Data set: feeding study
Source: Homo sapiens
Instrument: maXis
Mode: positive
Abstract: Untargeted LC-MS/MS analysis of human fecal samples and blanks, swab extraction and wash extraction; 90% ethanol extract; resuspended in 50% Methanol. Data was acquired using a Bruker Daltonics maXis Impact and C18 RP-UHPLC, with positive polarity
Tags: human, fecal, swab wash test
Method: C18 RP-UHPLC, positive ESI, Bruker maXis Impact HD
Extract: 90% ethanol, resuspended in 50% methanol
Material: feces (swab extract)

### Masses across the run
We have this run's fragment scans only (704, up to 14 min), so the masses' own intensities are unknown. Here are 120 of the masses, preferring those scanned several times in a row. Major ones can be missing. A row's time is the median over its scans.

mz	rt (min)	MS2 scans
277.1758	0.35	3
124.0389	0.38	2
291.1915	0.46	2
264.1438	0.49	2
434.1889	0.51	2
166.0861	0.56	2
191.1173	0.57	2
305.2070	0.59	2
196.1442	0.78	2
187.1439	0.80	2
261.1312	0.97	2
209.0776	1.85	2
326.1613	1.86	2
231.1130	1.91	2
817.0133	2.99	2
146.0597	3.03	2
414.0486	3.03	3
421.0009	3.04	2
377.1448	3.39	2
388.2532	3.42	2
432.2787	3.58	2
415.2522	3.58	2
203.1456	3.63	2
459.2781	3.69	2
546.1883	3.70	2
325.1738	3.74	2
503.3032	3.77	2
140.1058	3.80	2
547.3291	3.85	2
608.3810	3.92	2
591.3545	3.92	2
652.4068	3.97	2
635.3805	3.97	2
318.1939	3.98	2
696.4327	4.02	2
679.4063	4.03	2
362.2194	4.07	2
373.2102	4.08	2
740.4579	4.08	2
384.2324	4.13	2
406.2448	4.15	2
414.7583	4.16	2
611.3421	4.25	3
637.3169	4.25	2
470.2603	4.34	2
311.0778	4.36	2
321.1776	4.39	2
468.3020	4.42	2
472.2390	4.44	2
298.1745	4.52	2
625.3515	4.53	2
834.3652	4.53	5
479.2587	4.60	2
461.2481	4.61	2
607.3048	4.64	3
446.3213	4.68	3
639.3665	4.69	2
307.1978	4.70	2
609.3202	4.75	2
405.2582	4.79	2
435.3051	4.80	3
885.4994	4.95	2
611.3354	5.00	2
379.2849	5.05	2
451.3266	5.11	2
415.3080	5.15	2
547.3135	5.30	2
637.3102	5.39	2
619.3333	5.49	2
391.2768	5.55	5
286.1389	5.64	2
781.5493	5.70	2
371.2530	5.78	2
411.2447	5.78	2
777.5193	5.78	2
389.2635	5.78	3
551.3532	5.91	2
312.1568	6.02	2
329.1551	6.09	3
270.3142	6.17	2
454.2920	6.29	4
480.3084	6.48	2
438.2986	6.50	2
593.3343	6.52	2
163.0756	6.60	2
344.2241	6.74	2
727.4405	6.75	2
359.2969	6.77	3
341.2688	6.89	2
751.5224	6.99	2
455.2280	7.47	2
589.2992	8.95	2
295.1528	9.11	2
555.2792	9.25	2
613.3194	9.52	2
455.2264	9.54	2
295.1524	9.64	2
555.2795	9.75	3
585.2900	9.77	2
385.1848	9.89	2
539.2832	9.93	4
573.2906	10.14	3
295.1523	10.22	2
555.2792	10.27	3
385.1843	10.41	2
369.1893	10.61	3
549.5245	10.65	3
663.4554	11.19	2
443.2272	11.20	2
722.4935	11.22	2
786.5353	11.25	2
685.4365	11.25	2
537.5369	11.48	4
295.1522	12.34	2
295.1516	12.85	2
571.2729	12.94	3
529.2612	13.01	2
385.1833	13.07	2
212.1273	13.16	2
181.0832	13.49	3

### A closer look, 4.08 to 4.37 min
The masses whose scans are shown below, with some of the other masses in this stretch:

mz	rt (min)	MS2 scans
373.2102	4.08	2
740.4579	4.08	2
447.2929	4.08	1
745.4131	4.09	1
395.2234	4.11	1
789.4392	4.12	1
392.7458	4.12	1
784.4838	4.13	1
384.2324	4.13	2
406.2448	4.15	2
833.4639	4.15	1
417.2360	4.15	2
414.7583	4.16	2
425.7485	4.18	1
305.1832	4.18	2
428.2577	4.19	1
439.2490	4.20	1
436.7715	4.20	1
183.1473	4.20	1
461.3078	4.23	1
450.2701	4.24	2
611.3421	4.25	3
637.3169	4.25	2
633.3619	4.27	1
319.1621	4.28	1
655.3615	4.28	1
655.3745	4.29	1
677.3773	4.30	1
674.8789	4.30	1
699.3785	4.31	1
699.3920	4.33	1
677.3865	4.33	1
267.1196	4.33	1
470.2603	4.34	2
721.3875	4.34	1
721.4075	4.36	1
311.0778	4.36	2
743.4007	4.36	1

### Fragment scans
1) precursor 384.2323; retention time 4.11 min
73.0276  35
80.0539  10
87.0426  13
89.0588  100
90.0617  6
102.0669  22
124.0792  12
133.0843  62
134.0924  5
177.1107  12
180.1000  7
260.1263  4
Fragments with one fitting formula: 89.0588 C4H9O2+, 87.0426 C4H7O2+, 73.0276 C3H5O2+. Often a marker: 89.0588 (polyethylene glycol unit); isomers are possible.

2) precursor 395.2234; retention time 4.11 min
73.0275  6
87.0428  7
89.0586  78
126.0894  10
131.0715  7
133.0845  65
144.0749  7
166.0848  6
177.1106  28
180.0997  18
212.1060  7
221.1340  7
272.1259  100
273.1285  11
Probably not a sample metabolite as such: magnesium adduct ion, MgC18H33N3O5+.

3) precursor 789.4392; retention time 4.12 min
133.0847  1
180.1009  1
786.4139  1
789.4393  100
Best ion formula, uncertain: C34H70NaO18+. This ion alone may not settle the call.

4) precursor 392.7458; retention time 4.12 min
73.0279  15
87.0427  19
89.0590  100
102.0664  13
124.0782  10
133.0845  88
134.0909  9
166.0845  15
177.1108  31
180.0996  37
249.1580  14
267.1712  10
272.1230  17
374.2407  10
Fragments with one fitting formula: 89.0590 C4H9O2+, 87.0427 C4H7O2+, 73.0279 C3H5O2+. Often a marker: 89.0590 (polyethylene glycol unit); isomers are possible.

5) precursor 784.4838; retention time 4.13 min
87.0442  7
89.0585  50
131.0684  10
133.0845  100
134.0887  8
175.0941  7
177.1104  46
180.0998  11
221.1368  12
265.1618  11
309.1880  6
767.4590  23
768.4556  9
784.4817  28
Likely HO-PEG17-OH, OCCOCCOCCOCCOCCOCCOCCOCCOCCOCCOCCOCCOCCOCCOCCOCCOCCO (C34H70O18, [M+NH4]+). Class: Organooxygen compounds.
Chance of each structure for C34H70O18 [M+NH4]+:
- HO-PEG17-OH, OCCOCCOCCOCCOCCOCCOCCOCCOCCOCCOCCOCCOCCOCCOCCOCCOCCO 0.79
- not listed 0.21
Assigned peaks:
- 87.0442 = C4H7O2+
- 89.0585 = C4H9O2+ (piece *CCOCCO)
- 133.0845 = C6H13O3+ (piece *CCOCCOCCO)
- 177.1104 = C8H17O4+ (piece *CCOCCOCCOCCO)
- 180.0998 = C10H14NO2+
- 221.1368 = C10H21O5+ (piece *CCOCCOCCOCCOCCO)
- 265.1618 = C12H25O6+ (piece *CCOCCOCCOCCOCCOCCO)
- 309.1880 = C14H29O7+ (piece *CCOCCOCCOCCOCCOCCOCCO)
- 767.4590 = C34H71O18+ loss of NH3
- 768.4556 = C33H70NO18+ loss of CH4
- 784.4817 = precursor

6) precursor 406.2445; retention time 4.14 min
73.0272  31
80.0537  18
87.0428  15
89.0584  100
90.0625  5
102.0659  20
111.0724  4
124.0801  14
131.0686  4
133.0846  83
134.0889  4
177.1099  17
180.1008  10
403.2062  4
Fragments with one fitting formula: 89.0584 C4H9O2+, 87.0428 C4H7O2+, 73.0272 C3H5O2+. Often a marker: 89.0584 (polyethylene glycol unit); isomers are possible.

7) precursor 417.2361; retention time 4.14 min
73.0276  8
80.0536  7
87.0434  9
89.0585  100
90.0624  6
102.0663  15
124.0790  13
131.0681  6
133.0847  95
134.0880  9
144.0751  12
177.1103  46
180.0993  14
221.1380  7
Probably not a sample metabolite as such: magnesium adduct ion, MgC13H37N4O9+.

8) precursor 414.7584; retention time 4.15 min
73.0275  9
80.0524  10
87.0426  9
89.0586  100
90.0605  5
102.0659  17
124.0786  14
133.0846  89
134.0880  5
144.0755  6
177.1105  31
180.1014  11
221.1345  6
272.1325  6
Fragments with one fitting formula: 144.0755 C5H10N3O2+, 89.0586 C4H9O2+, 87.0426 C4H7O2+, 73.0275 C3H5O2+. Often a marker: 89.0586 (polyethylene glycol unit); isomers are possible.

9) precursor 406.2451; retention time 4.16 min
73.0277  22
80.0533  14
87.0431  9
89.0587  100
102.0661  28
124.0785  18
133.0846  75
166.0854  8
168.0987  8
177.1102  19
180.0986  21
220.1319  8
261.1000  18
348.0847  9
Fragments with one fitting formula: 89.0587 C4H9O2+, 87.0431 C4H7O2+, 73.0277 C3H5O2+. Often a marker: 89.0587 (polyethylene glycol unit); isomers are possible.

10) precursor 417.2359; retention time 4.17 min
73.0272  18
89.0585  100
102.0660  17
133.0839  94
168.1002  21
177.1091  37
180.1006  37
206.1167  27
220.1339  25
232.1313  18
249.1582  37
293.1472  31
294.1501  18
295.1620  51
Fragments with one fitting formula: 89.0585 C4H9O2+, 73.0272 C3H5O2+. Often a marker: 89.0585 (polyethylene glycol unit); isomers are possible.

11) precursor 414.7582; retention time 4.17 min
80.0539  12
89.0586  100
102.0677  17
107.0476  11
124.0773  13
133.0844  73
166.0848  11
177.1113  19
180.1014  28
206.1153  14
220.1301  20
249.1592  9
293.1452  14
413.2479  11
Fragments with one fitting formula: 89.0586 C4H9O2+. Often a marker: 89.0586 (polyethylene glycol unit); isomers are possible.

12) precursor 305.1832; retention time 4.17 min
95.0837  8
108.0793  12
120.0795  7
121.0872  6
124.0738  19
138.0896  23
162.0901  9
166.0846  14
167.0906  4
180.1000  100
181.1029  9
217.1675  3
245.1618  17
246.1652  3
Ion formula C17H25N2O3+; adduct and structure open.
Assigned peaks:
- 108.0793 = C7H10N+ loss of C10H15NO3
- 120.0795 = C8H10N+ loss of C9H15NO3
- 138.0896 = C8H12NO+ loss of C9H13NO2
- 162.0901 = C10H12NO+ loss of C7H13NO2
- 166.0846 = C9H12NO2+ loss of C8H13NO
- 180.1000 = C10H14NO2+ loss of C7H11NO

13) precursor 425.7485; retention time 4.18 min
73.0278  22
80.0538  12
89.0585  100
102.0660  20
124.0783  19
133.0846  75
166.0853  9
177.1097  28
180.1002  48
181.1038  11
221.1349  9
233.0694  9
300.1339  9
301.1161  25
Fragments with one fitting formula: 89.0585 C4H9O2+, 73.0278 C3H5O2+. Often a marker: 89.0585 (polyethylene glycol unit); isomers are possible.

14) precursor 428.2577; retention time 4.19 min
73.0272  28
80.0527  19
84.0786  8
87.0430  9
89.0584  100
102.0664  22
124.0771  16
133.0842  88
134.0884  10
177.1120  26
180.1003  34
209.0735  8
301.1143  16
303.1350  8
Fragments with one fitting formula: 89.0584 C4H9O2+, 87.0430 C4H7O2+, 73.0272 C3H5O2+. Often a marker: 89.0584 (polyethylene glycol unit); isomers are possible.

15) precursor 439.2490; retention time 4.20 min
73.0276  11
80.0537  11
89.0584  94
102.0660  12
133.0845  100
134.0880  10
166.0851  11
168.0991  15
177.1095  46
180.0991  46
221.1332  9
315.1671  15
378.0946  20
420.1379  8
Fragments with one fitting formula: 89.0584 C4H9O2+, 73.0276 C3H5O2+. Often a marker: 89.0584 (polyethylene glycol unit); isomers are possible.

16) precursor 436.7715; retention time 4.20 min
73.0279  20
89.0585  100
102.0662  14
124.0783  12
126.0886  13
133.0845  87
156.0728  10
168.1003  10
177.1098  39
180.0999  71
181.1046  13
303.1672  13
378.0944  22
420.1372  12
Fragments with one fitting formula: 89.0585 C4H9O2+, 73.0279 C3H5O2+. Often a marker: 89.0585 (polyethylene glycol unit); isomers are possible.

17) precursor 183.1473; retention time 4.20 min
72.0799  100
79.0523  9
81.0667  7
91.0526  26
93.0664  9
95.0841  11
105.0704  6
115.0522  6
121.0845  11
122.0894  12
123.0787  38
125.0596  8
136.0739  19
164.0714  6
Best ion formula, uncertain: C10H19N2O+. This spectrum alone may not be enough to confirm it.
Assigned peaks:
- 72.0799 = C4H10N+ loss of C6H9NO
- 95.0841 = C7H11+ loss of C3H8N2O
- 105.0704 = C8H9+

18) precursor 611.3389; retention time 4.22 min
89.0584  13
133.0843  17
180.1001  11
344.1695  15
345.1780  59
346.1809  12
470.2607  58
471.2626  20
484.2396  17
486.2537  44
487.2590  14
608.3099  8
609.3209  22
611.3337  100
Fragments with one fitting formula: 89.0584 C4H9O2+. Often a marker: 89.0584 (polyethylene glycol unit); isomers are possible.

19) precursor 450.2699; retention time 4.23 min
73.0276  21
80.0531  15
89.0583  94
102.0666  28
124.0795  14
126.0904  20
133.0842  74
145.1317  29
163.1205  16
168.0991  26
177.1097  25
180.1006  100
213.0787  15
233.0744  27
Fragments with one fitting formula: 89.0583 C4H9O2+, 73.0276 C3H5O2+. Often a marker: 89.0583 (polyethylene glycol unit); isomers are possible.

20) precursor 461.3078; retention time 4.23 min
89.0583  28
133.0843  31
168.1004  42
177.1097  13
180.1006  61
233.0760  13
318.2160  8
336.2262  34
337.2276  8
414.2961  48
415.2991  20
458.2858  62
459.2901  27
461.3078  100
Fragments with one fitting formula: 89.0583 C4H9O2+. Often a marker: 89.0583 (polyethylene glycol unit); isomers are possible.

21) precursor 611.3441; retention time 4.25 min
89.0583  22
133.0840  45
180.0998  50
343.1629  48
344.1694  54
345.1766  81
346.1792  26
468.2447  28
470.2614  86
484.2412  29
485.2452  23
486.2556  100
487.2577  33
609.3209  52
Fragments with one fitting formula: 89.0583 C4H9O2+. Often a marker: 89.0583 (polyethylene glycol unit); isomers are possible.

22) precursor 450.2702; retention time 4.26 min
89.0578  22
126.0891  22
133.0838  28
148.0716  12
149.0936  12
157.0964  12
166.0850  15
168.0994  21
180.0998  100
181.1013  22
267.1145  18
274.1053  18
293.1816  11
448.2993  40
Not annotated.

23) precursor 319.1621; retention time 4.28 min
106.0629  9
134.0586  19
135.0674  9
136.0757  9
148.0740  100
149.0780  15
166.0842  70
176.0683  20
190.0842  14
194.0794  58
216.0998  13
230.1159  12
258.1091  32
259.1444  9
C17H23N2O4+; most likely C17H22N2O4 as [M+H]+. No structure assigned.
Assigned peaks:
- 134.0586 = C8H8NO+ loss of C9H15NO3
- 136.0757 = C8H10NO+ loss of C9H13NO3
- 148.0740 = C9H10NO+ loss of C8H13NO3
- 190.0842 = C11H12NO2+ loss of C6H11NO2
- 194.0794 = C10H12NO3+ loss of C7H11NO
- 216.0998 = C13H14NO2+ loss of C4H9NO2
- 230.1159 = C14H16NO2+ loss of C3H7NO2
- 259.1444 = C15H19N2O2+ loss of C2H4O2

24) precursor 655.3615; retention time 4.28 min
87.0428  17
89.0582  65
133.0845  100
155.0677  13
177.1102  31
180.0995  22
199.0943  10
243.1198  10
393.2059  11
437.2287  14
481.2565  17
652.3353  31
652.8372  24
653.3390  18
Fragments with one fitting formula: 89.0582 C4H9O2+, 87.0428 C4H7O2+. Often a marker: 89.0582 (polyethylene glycol unit); isomers are possible.

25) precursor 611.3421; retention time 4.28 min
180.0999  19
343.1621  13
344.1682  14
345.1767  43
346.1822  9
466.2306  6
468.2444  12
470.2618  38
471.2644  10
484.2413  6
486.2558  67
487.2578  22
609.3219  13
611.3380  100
Best ion formula, uncertain: C33H47N4O7+.
Assigned peaks:
- 344.1682 = C16H26NO7+
- 466.2306 = C26H32N3O5+ loss of C7H15NO2
- 468.2444 = C26H34N3O5+ loss of C7H13NO2
- 470.2618 = C26H36N3O5+ loss of C7H11NO2
- 484.2413 = C26H34N3O6+ loss of C7H13NO
- 486.2558 = C26H36N3O6+ loss of C7H11NO
- 611.3380 = precursor

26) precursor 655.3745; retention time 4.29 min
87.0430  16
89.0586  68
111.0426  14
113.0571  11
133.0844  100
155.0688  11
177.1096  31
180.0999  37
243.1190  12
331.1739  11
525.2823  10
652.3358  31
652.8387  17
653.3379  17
Fragments with one fitting formula: 89.0586 C4H9O2+, 87.0430 C4H7O2+. Often a marker: 89.0586 (polyethylene glycol unit); isomers are possible.

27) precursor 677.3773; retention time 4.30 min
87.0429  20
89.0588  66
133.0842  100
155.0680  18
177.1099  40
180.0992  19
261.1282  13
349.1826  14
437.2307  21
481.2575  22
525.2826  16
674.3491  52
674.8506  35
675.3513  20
Fragments with one fitting formula: 89.0588 C4H9O2+, 87.0429 C4H7O2+. Often a marker: 89.0588 (polyethylene glycol unit); isomers are possible.

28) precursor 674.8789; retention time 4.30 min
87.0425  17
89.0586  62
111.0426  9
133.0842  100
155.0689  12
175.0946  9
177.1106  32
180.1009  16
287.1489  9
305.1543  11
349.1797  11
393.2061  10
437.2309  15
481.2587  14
Fragments with one fitting formula: 89.0586 C4H9O2+, 87.0425 C4H7O2+. Often a marker: 89.0586 (polyethylene glycol unit); isomers are possible.

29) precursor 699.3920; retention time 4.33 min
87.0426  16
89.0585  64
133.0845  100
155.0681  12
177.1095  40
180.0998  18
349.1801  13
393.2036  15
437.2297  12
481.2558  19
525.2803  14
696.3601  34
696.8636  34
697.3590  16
Fragments with one fitting formula: 89.0585 C4H9O2+, 87.0426 C4H7O2+. Often a marker: 89.0585 (polyethylene glycol unit); isomers are possible.

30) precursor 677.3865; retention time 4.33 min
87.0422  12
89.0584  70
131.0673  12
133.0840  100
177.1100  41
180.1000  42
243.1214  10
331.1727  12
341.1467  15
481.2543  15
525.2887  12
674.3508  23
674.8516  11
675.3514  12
Fragments with one fitting formula: 89.0584 C4H9O2+. Often a marker: 89.0584 (polyethylene glycol unit); isomers are possible.

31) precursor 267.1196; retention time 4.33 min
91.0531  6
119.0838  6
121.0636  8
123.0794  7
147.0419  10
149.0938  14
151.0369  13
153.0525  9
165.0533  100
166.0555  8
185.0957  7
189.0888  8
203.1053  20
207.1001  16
Ion formula C14H19O5+; adduct and structure open.
Assigned peaks:
- 91.0531 = C7H7+ loss of C7H12O5
- 119.0838 = C9H11+ loss of C5H8O5
- 121.0636 = C8H9O+ loss of C6H10O4
- 165.0533 = C9H9O3+ loss of C5H10O2
- 185.0957 = C13H13O+
- 189.0888 = C12H13O2+ loss of C2H6O3
- 203.1053 = C13H15O2+ loss of CH2O2 + H2O
- 207.1001 = C12H15O3+ loss of C2H4O2

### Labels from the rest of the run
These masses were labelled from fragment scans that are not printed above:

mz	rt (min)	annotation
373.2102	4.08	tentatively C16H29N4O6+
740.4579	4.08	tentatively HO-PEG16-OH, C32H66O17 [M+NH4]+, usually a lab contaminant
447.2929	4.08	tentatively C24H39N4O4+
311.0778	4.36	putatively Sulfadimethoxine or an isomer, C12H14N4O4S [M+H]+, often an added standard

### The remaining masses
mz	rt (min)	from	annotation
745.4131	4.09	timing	probably [M+Na]+ of the molecule that gives 740.4579 (tentatively HO-PEG16-OH), usually a lab contaminant
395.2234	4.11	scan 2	probably a magnesium adduct ion, in a PEG-type series, so probably a contaminant
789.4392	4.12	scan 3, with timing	probably [M+Na]+ of the molecule that gives 784.4838 (likely HO-PEG17-OH), usually a lab contaminant
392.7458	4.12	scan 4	unknown
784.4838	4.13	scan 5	likely HO-PEG17-OH, C34H70O18 [M+NH4]+, usually a lab contaminant
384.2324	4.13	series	probably an ethoxylated polymer, in a series with steps of C2H4O
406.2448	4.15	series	probably an ethoxylated polymer, in a series with steps of C2H4O
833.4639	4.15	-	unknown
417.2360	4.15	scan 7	probably a magnesium adduct ion, in a PEG-type series, so probably a contaminant
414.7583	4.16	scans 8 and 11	unknown
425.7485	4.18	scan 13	unknown
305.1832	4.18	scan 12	C17H25N2O3+
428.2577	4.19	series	probably an ethoxylated polymer, in a series with steps of C2H4O
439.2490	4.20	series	probably an ethoxylated polymer, in a series with steps of C2H4O
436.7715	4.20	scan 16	unknown
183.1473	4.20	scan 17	tentatively C10H19N2O+
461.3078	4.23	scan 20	unknown
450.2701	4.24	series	probably an ethoxylated polymer, in a series with steps of C2H4O
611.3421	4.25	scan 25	tentatively C33H47N4O7+
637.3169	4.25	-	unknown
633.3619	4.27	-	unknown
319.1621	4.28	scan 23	probably C17H22N2O4 [M+H]+
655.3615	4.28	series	probably an ethoxylated polymer, in a series with steps of C2H4O
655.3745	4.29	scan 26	unknown
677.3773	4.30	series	probably an ethoxylated polymer, in a series with steps of C2H4O
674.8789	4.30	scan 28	unknown
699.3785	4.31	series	probably an ethoxylated polymer, in a series with steps of C2H4O
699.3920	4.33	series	probably an ethoxylated polymer, in a series with steps of C2H4O
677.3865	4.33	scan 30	unknown
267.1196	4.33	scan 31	C14H19O5+
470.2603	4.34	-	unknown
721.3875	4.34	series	probably an ethoxylated polymer, in a series with steps of C2H4O
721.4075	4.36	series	probably an ethoxylated polymer, in a series with steps of C2H4O
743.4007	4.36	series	probably an ethoxylated polymer, in a series with steps of C2H4O

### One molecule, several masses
- At 4.08 min, 2 masses probably come from one molecule, tentatively HO-PEG16-OH (C32H66O17), usually a lab contaminant: 740.4579 [M+NH4]+ and 745.4131 [M+Na]+.
- At 4.13 min, 2 masses probably come from one molecule, likely HO-PEG17-OH (C34H70O18), usually a lab contaminant: 784.4838 [M+NH4]+ and 789.4392 [M+Na]+.